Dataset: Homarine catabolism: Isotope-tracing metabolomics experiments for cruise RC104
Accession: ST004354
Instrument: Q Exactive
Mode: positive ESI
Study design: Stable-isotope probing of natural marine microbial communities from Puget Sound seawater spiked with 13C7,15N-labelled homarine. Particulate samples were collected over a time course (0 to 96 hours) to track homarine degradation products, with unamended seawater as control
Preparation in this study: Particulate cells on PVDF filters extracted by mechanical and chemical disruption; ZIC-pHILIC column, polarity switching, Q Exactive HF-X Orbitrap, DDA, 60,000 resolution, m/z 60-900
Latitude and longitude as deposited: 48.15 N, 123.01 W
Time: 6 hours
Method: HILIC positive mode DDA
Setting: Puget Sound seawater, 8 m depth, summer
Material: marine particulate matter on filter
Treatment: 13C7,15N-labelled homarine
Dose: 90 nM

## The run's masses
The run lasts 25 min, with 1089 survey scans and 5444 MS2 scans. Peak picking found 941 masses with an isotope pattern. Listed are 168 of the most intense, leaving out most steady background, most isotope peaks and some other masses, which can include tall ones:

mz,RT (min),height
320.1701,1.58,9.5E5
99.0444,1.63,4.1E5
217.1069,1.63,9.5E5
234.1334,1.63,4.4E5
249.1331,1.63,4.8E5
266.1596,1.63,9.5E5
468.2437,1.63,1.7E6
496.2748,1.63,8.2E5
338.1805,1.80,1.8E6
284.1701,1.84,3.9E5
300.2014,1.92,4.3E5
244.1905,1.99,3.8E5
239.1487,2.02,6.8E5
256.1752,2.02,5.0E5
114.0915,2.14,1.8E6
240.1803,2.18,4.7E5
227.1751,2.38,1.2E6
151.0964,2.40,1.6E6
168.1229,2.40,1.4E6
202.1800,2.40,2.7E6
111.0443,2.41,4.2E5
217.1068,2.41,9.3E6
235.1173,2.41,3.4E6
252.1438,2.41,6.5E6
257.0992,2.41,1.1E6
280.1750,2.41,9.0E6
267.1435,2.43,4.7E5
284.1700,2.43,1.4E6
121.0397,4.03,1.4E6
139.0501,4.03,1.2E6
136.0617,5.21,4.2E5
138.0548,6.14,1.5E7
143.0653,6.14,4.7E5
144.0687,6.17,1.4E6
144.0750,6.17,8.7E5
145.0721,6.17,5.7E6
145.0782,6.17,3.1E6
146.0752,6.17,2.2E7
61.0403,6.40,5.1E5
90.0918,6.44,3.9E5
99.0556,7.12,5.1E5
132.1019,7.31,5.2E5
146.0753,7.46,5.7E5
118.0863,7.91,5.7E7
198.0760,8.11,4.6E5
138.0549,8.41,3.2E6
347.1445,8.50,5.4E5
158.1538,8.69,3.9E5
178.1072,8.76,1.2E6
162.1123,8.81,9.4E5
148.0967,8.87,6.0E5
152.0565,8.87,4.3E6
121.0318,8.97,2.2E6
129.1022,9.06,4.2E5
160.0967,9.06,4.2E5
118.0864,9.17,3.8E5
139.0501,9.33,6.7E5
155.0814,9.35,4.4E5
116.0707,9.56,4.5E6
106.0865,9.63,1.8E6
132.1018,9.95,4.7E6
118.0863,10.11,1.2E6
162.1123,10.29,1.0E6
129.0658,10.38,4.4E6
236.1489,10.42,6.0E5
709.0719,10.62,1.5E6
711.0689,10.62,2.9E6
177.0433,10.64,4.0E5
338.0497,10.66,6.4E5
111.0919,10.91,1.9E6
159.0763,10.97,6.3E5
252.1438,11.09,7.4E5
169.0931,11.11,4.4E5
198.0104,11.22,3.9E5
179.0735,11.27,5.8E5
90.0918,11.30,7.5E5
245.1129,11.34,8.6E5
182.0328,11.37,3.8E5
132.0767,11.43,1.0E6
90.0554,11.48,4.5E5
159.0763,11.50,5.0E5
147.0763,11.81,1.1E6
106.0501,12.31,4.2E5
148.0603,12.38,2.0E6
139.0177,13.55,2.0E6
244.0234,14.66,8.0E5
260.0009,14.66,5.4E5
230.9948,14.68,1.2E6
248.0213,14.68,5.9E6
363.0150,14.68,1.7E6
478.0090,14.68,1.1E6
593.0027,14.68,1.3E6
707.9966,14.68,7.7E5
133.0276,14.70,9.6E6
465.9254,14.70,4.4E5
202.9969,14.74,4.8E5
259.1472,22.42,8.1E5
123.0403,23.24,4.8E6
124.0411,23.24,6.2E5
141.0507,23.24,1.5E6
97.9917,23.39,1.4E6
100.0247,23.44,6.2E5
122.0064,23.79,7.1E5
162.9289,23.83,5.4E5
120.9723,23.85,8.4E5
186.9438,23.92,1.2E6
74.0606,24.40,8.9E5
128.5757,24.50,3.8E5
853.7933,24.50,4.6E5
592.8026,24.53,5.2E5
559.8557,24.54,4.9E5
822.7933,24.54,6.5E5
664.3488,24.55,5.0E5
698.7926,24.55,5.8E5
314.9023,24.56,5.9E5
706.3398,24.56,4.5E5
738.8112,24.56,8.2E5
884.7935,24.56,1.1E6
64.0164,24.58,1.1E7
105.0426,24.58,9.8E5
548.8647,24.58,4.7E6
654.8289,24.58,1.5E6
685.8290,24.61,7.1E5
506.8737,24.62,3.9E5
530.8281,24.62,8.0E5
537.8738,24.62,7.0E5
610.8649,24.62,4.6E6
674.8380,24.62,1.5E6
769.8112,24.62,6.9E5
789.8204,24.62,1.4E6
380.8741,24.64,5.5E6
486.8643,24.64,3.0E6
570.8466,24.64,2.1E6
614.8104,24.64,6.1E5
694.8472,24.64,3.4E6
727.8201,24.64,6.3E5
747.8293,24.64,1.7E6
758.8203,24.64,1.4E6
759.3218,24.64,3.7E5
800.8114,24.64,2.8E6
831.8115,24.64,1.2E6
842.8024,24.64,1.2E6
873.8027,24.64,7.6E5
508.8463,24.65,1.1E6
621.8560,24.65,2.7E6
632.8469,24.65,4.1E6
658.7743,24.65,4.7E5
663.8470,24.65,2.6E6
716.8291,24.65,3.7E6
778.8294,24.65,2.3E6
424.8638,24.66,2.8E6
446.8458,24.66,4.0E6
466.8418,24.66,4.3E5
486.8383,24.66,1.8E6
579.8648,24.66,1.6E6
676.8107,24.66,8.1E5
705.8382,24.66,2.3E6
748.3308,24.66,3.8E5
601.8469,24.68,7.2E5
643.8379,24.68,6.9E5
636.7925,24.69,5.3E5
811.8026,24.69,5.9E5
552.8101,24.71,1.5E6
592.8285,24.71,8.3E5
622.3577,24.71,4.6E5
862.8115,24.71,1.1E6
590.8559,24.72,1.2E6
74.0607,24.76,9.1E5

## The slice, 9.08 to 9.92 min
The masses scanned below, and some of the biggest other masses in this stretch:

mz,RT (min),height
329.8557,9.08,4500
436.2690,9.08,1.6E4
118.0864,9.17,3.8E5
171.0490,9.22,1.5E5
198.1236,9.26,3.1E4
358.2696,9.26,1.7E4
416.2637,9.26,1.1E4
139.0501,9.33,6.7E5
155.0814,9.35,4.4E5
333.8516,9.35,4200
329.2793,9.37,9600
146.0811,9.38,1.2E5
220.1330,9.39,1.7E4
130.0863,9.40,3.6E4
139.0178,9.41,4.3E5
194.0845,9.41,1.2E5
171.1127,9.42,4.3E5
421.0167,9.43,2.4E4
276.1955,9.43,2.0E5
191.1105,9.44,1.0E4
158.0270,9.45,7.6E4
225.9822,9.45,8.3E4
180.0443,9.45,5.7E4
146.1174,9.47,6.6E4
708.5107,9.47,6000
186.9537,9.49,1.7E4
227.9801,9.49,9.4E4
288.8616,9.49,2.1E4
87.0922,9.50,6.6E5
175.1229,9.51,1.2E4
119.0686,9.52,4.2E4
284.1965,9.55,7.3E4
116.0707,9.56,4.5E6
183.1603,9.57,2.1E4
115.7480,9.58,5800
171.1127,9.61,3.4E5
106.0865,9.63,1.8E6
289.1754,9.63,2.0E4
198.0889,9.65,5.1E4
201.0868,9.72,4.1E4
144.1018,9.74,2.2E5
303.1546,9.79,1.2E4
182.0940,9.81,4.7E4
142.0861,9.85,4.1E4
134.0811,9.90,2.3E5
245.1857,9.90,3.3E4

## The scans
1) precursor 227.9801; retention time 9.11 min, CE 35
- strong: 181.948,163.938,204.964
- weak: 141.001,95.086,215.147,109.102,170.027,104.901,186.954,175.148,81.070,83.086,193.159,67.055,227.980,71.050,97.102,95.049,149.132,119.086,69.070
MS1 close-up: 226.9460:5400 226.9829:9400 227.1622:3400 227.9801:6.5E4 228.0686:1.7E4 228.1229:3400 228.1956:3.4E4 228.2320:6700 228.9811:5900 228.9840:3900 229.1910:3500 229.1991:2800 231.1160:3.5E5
Not annotated.

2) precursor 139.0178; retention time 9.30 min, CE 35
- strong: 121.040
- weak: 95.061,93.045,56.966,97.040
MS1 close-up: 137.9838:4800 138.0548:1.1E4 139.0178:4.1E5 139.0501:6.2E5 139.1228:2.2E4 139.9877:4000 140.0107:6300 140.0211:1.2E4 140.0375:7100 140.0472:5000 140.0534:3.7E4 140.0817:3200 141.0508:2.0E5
Reads as calcium adduct ion (CaC4H7N2O+). A better scan would help confirm this. The spectrum may be mixed.

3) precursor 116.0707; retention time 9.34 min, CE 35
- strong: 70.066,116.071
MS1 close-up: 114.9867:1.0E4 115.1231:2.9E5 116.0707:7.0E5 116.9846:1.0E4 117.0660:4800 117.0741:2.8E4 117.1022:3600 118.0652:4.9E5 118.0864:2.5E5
Likely formula C5H9NO2 ([M+H]+, ion C5H10NO2+). Likely class: Carboxylic acids and derivatives.
Assigned peaks:
116.071 C5H10NO2+ precursor
70.066 C4H8N+ (loss of CH2O2)
Structure candidates for C5H9NO2 [M+H]+, most likely first:
Proline, O=C(O)C1CCCN1: 18%
other: 82%

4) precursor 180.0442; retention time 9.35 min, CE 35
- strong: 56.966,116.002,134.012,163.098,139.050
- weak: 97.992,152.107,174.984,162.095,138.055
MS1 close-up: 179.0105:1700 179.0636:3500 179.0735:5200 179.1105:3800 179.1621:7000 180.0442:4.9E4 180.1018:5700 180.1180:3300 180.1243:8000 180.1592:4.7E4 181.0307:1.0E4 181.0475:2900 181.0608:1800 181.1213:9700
Reads as calcium adduct ion (CaC6H10N3O+). The spectrum may be mixed.

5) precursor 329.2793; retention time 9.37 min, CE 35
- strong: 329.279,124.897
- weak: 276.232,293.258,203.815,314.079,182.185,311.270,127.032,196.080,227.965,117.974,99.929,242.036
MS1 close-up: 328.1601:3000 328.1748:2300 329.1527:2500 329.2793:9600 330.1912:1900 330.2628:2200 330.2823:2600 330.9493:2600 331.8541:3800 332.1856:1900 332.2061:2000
Best ion formula, uncertain: C18H37N2O3+. The call may need more than this one scan.

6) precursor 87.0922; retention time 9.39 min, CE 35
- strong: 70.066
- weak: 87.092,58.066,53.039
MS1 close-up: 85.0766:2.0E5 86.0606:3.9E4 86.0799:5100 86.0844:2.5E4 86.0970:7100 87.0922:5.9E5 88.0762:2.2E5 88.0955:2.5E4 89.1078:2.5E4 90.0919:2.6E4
Likely formula C4H10N2 ([M+H]+, ion C4H11N2+).
Assigned peaks:
87.092 C4H11N2+ precursor
70.066 C4H8N+ (loss of NH3)
Structure candidates for C4H10N2 [M+H]+, most likely first:
2-methylprop-1-ene-1,1-diamine, CC(C)=C(N)N: 11%
1-imino-2-methylpropan-2-amine, CC(C)(N)C=N: 4%
but-3-ene-1,1-diamine, C=CCC(N)N: 4%
2-(methylideneamino)propan-2-amine, C=NC(C)(C)N: 4%
pyrrolidin-3-amine, NC1CCNC1: 3%
other: 74%

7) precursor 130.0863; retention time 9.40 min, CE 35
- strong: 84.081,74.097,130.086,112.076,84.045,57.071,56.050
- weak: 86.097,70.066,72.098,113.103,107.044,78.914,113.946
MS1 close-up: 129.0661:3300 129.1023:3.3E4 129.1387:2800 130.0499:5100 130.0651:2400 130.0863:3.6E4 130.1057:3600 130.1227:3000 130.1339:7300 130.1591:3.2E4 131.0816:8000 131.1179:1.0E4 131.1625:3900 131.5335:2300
Likely formula C6H11NO2 ([M+H]+, ion C6H12NO2+). A better scan would help confirm this. The spectrum may be mixed.
Assigned peaks:
130.086 C6H12NO2+ precursor
112.076 C6H10NO+ (loss of H2O)
86.097 C5H12N+ (loss of CO2)
84.081 C5H10N+ (loss of CH2O2)
84.045 C4H6NO+ (loss of C2H6O)
74.097 C4H12N+ (loss of C2O2)
70.066 C4H8N+ (loss of C2H4O2)
57.071 C4H9+ (loss of C2H3NO2)
56.050 C3H6N+ (loss of C3H6O2)

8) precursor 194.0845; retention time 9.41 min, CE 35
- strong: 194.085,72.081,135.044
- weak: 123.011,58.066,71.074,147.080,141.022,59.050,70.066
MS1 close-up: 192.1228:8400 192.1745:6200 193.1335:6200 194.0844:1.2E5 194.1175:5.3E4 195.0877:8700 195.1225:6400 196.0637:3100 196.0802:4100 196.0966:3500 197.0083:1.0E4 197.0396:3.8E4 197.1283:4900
Best ion formula, uncertain: C7H16NO3S+.
Assigned peaks:
194.085 C7H16NO3S+ precursor
123.011 C3H7O3S+ (loss of C4H9N)
72.081 C4H10N+
58.066 C3H8N+

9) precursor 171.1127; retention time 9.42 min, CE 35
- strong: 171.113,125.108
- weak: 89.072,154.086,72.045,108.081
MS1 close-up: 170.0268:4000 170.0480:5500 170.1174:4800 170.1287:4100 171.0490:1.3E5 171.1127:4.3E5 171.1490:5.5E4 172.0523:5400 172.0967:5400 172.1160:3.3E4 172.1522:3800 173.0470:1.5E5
Likely formula C8H14N2O2 ([M+H]+, ion C8H15N2O2+). Likely class: Carboxylic acids and derivatives.
Assigned peaks:
171.113 C8H15N2O2+ precursor
154.086 C8H12NO2+ (loss of NH3)
125.108 C7H13N2+ (loss of CH2O2)
89.072 C3H9N2O+ (loss of C5H6O)
72.045 C3H6NO+ (loss of C5H9NO)

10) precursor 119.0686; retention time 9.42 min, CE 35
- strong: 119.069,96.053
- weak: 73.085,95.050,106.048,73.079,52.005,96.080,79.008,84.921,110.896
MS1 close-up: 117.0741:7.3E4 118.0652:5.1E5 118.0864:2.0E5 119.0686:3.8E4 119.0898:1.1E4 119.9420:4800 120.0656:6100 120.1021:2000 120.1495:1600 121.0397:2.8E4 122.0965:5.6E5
Best ion formula, uncertain: C8H8N+. What was isolated is the M+1 isotope of that ion.

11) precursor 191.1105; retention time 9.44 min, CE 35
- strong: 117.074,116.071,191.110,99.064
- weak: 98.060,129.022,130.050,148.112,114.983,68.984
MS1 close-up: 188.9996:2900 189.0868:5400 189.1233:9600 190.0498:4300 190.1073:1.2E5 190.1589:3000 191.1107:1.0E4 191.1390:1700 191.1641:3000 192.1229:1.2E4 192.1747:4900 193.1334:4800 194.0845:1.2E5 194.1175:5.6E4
The ion is C8H16NO4+. What was isolated is the M+1 isotope of that ion.

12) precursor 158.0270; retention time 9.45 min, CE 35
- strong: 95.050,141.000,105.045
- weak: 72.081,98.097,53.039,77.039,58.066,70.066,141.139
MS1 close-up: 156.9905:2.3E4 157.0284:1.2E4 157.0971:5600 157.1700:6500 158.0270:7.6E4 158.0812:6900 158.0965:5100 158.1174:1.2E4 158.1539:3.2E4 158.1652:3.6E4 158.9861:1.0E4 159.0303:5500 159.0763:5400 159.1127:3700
The ion is C6H8NO2S+. Likely class: Benzene and substituted derivatives.
Assigned peaks:
141.000 C6H5O2S+ (loss of NH3)
95.050 C6H7O+ (loss of HNOS)
77.039 C6H5+ (loss of H3NO2S)
53.039 C4H5+

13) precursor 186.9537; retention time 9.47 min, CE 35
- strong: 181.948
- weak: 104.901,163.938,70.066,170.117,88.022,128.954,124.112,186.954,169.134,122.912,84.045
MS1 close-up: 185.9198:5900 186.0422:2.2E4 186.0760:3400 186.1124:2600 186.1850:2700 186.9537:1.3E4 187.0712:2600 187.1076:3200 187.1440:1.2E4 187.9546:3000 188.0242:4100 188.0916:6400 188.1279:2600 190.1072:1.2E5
Likely inorganic or metal-containing ion. The spectrum may be mixed.

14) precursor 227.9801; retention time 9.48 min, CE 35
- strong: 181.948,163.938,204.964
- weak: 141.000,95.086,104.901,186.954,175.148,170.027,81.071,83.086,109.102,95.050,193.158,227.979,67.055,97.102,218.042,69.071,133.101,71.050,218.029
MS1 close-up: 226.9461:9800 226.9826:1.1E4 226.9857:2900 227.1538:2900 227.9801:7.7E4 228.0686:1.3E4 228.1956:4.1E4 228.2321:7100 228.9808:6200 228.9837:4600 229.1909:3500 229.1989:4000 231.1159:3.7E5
Unassigned.

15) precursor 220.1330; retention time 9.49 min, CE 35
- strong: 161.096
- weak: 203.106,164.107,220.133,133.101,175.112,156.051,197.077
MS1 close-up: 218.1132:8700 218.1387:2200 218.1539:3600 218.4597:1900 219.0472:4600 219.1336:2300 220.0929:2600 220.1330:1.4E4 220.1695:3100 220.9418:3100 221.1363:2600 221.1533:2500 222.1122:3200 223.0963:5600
The ion is C13H18NO2+.
Assigned peaks:
220.133 C13H18NO2+ precursor
203.106 C13H15O2+ (loss of NH3)
164.107 C10H14NO+ (loss of C3H4O)
161.096 C11H13O+ (loss of C2H5NO)

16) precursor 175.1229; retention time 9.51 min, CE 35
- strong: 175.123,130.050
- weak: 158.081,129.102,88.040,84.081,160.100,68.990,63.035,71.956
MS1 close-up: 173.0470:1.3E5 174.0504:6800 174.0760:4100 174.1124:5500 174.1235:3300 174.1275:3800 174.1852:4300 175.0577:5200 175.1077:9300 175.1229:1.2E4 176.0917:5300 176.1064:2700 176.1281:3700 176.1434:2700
Fragments with one fitting formula: 84.081 C5H10N+. The spectrum may be mixed.

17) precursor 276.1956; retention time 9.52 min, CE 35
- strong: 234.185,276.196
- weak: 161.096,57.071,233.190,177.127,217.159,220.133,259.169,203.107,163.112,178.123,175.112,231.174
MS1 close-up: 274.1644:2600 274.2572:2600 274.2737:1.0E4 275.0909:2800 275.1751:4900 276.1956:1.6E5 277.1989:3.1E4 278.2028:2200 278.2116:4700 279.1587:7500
The ion is C17H26NO2+.
Assigned peaks:
276.196 C17H26NO2+ precursor
259.169 C17H23O2+ (loss of NH3)
234.185 C15H24NO+ (loss of C2H2O)
233.190 C16H25O+ (loss of HNCO)
220.133 C13H18NO2+ (loss of C4H8)
217.159 C15H21O+ (loss of C2H5NO)
177.127 C12H17O+ (loss of C5H9NO)
161.096 C11H13O+
57.071 C4H9+
Structure candidates for C17H25NO2 [M+H]+, most likely first:
CC(C)(C)c1cc(C2CC(=O)N2)cc(C(C)(C)C)c1O (in silico): 10%
3-(3,5-ditert-butyl-2-hydroxyphenyl)prop-2-enamide, CC(C)(C)c1cc(C=CC(N)=O)c(O)c(C(C)(C)C)c1: 3%
other: 87%

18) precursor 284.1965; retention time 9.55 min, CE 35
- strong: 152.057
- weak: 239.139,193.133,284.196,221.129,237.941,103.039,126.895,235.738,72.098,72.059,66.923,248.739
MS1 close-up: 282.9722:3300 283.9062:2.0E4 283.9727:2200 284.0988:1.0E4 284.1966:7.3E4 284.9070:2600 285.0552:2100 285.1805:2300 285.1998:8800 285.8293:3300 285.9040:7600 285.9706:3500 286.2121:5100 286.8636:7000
Best ion formula, uncertain: C14H26N3O3+. The call may need more than this one scan.

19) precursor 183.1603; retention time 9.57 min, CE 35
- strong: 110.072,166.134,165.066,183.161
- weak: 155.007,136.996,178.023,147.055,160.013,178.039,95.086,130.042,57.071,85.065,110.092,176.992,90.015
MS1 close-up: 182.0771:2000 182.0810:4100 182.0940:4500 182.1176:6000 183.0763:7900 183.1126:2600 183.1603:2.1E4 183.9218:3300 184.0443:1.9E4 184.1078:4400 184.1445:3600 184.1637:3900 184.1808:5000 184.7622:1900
The ion is C9H19N4+.
Assigned peaks:
183.161 C9H19N4+ precursor
166.134 C9H16N3+ (loss of NH3)
110.072 C5H8N3+ (loss of C4H11N)
95.086 C7H11+ (loss of C2H8N4)

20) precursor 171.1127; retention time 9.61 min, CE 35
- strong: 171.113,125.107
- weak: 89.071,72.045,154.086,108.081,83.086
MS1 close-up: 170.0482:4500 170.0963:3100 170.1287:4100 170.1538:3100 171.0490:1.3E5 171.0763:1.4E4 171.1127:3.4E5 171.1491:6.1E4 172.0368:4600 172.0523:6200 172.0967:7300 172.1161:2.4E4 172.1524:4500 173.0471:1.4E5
Likely formula C8H14N2O2 ([M+H]+, ion C8H15N2O2+). Likely class: Carboxylic acids and derivatives.
Assigned peaks:
171.113 C8H15N2O2+ precursor
154.086 C8H12NO2+ (loss of NH3)
125.107 C7H13N2+ (loss of CH2O2)
108.081 C7H10N+ (loss of CH5NO2)
89.071 C3H9N2O+ (loss of C5H6O)
72.045 C3H6NO+ (loss of C5H9NO)

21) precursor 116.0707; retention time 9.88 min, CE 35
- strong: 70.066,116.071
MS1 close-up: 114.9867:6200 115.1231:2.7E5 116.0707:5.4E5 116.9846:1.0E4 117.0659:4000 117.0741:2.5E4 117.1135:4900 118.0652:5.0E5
Tentatively Proline, O=C(O)C1CCCN1 (C5H9NO2, [M+H]+). Likely class: Carboxylic acids and derivatives.
Assigned peaks:
116.071 C5H10NO2+ precursor
70.066 C4H8N+ (loss of CH2O2)
Structure candidates for C5H9NO2 [M+H]+, most likely first:
Proline, O=C(O)C1CCCN1: 55%
other: 45%

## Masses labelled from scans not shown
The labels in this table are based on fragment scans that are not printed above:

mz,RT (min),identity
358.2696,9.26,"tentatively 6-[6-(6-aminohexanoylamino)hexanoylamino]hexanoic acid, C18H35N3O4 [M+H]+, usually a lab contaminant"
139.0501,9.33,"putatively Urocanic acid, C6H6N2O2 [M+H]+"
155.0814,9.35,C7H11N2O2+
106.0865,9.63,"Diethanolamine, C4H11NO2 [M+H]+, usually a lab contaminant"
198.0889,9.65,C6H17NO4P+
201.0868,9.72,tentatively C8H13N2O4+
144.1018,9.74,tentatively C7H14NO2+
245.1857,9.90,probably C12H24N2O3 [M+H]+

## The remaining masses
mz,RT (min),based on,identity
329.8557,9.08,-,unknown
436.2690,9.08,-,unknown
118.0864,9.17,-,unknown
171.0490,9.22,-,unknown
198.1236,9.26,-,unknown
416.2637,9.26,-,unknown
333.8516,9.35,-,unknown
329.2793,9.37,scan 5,tentatively C18H37N2O3+
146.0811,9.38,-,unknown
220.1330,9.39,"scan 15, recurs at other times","C13H18NO2+ (perhaps background, or a peak's tail)"
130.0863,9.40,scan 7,probably C6H11NO2 [M+H]+ (the spectrum may be mixed)
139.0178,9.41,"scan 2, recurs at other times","probably a calcium adduct ion (perhaps background, or a peak's tail)"
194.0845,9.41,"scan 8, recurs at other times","tentatively C7H16NO3S+ (perhaps background, or a peak's tail)"
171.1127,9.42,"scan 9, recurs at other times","probably C8H14N2O2 [M+H]+ (perhaps background, or a peak's tail)"
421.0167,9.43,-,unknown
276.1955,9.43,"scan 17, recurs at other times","C17H26NO2+ (perhaps background, or a peak's tail)"
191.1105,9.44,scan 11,perhaps an isotope peak of C8H16NO4+
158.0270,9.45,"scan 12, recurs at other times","C6H8NO2S+ (perhaps background, or a peak's tail)"
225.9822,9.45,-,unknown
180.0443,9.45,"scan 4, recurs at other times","probably a calcium adduct ion (perhaps background, or a peak's tail)"
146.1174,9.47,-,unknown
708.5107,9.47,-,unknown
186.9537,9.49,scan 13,probably an inorganic or metal-containing ion
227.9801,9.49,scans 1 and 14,unknown
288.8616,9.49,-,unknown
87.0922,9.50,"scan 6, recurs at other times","probably C4H10N2 [M+H]+ (perhaps background, or a peak's tail)"
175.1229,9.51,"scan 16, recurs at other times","unknown (perhaps background, or a peak's tail)"
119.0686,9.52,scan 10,perhaps an isotope peak of C8H8N+
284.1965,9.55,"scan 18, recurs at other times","tentatively C14H26N3O3+ (perhaps background, or a peak's tail)"
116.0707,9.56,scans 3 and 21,"tentatively Proline, C5H9NO2 [M+H]+"
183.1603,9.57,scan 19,C9H19N4+
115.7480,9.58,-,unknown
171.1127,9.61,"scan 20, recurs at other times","probably C8H14N2O2 [M+H]+ (perhaps background, or a peak's tail)"
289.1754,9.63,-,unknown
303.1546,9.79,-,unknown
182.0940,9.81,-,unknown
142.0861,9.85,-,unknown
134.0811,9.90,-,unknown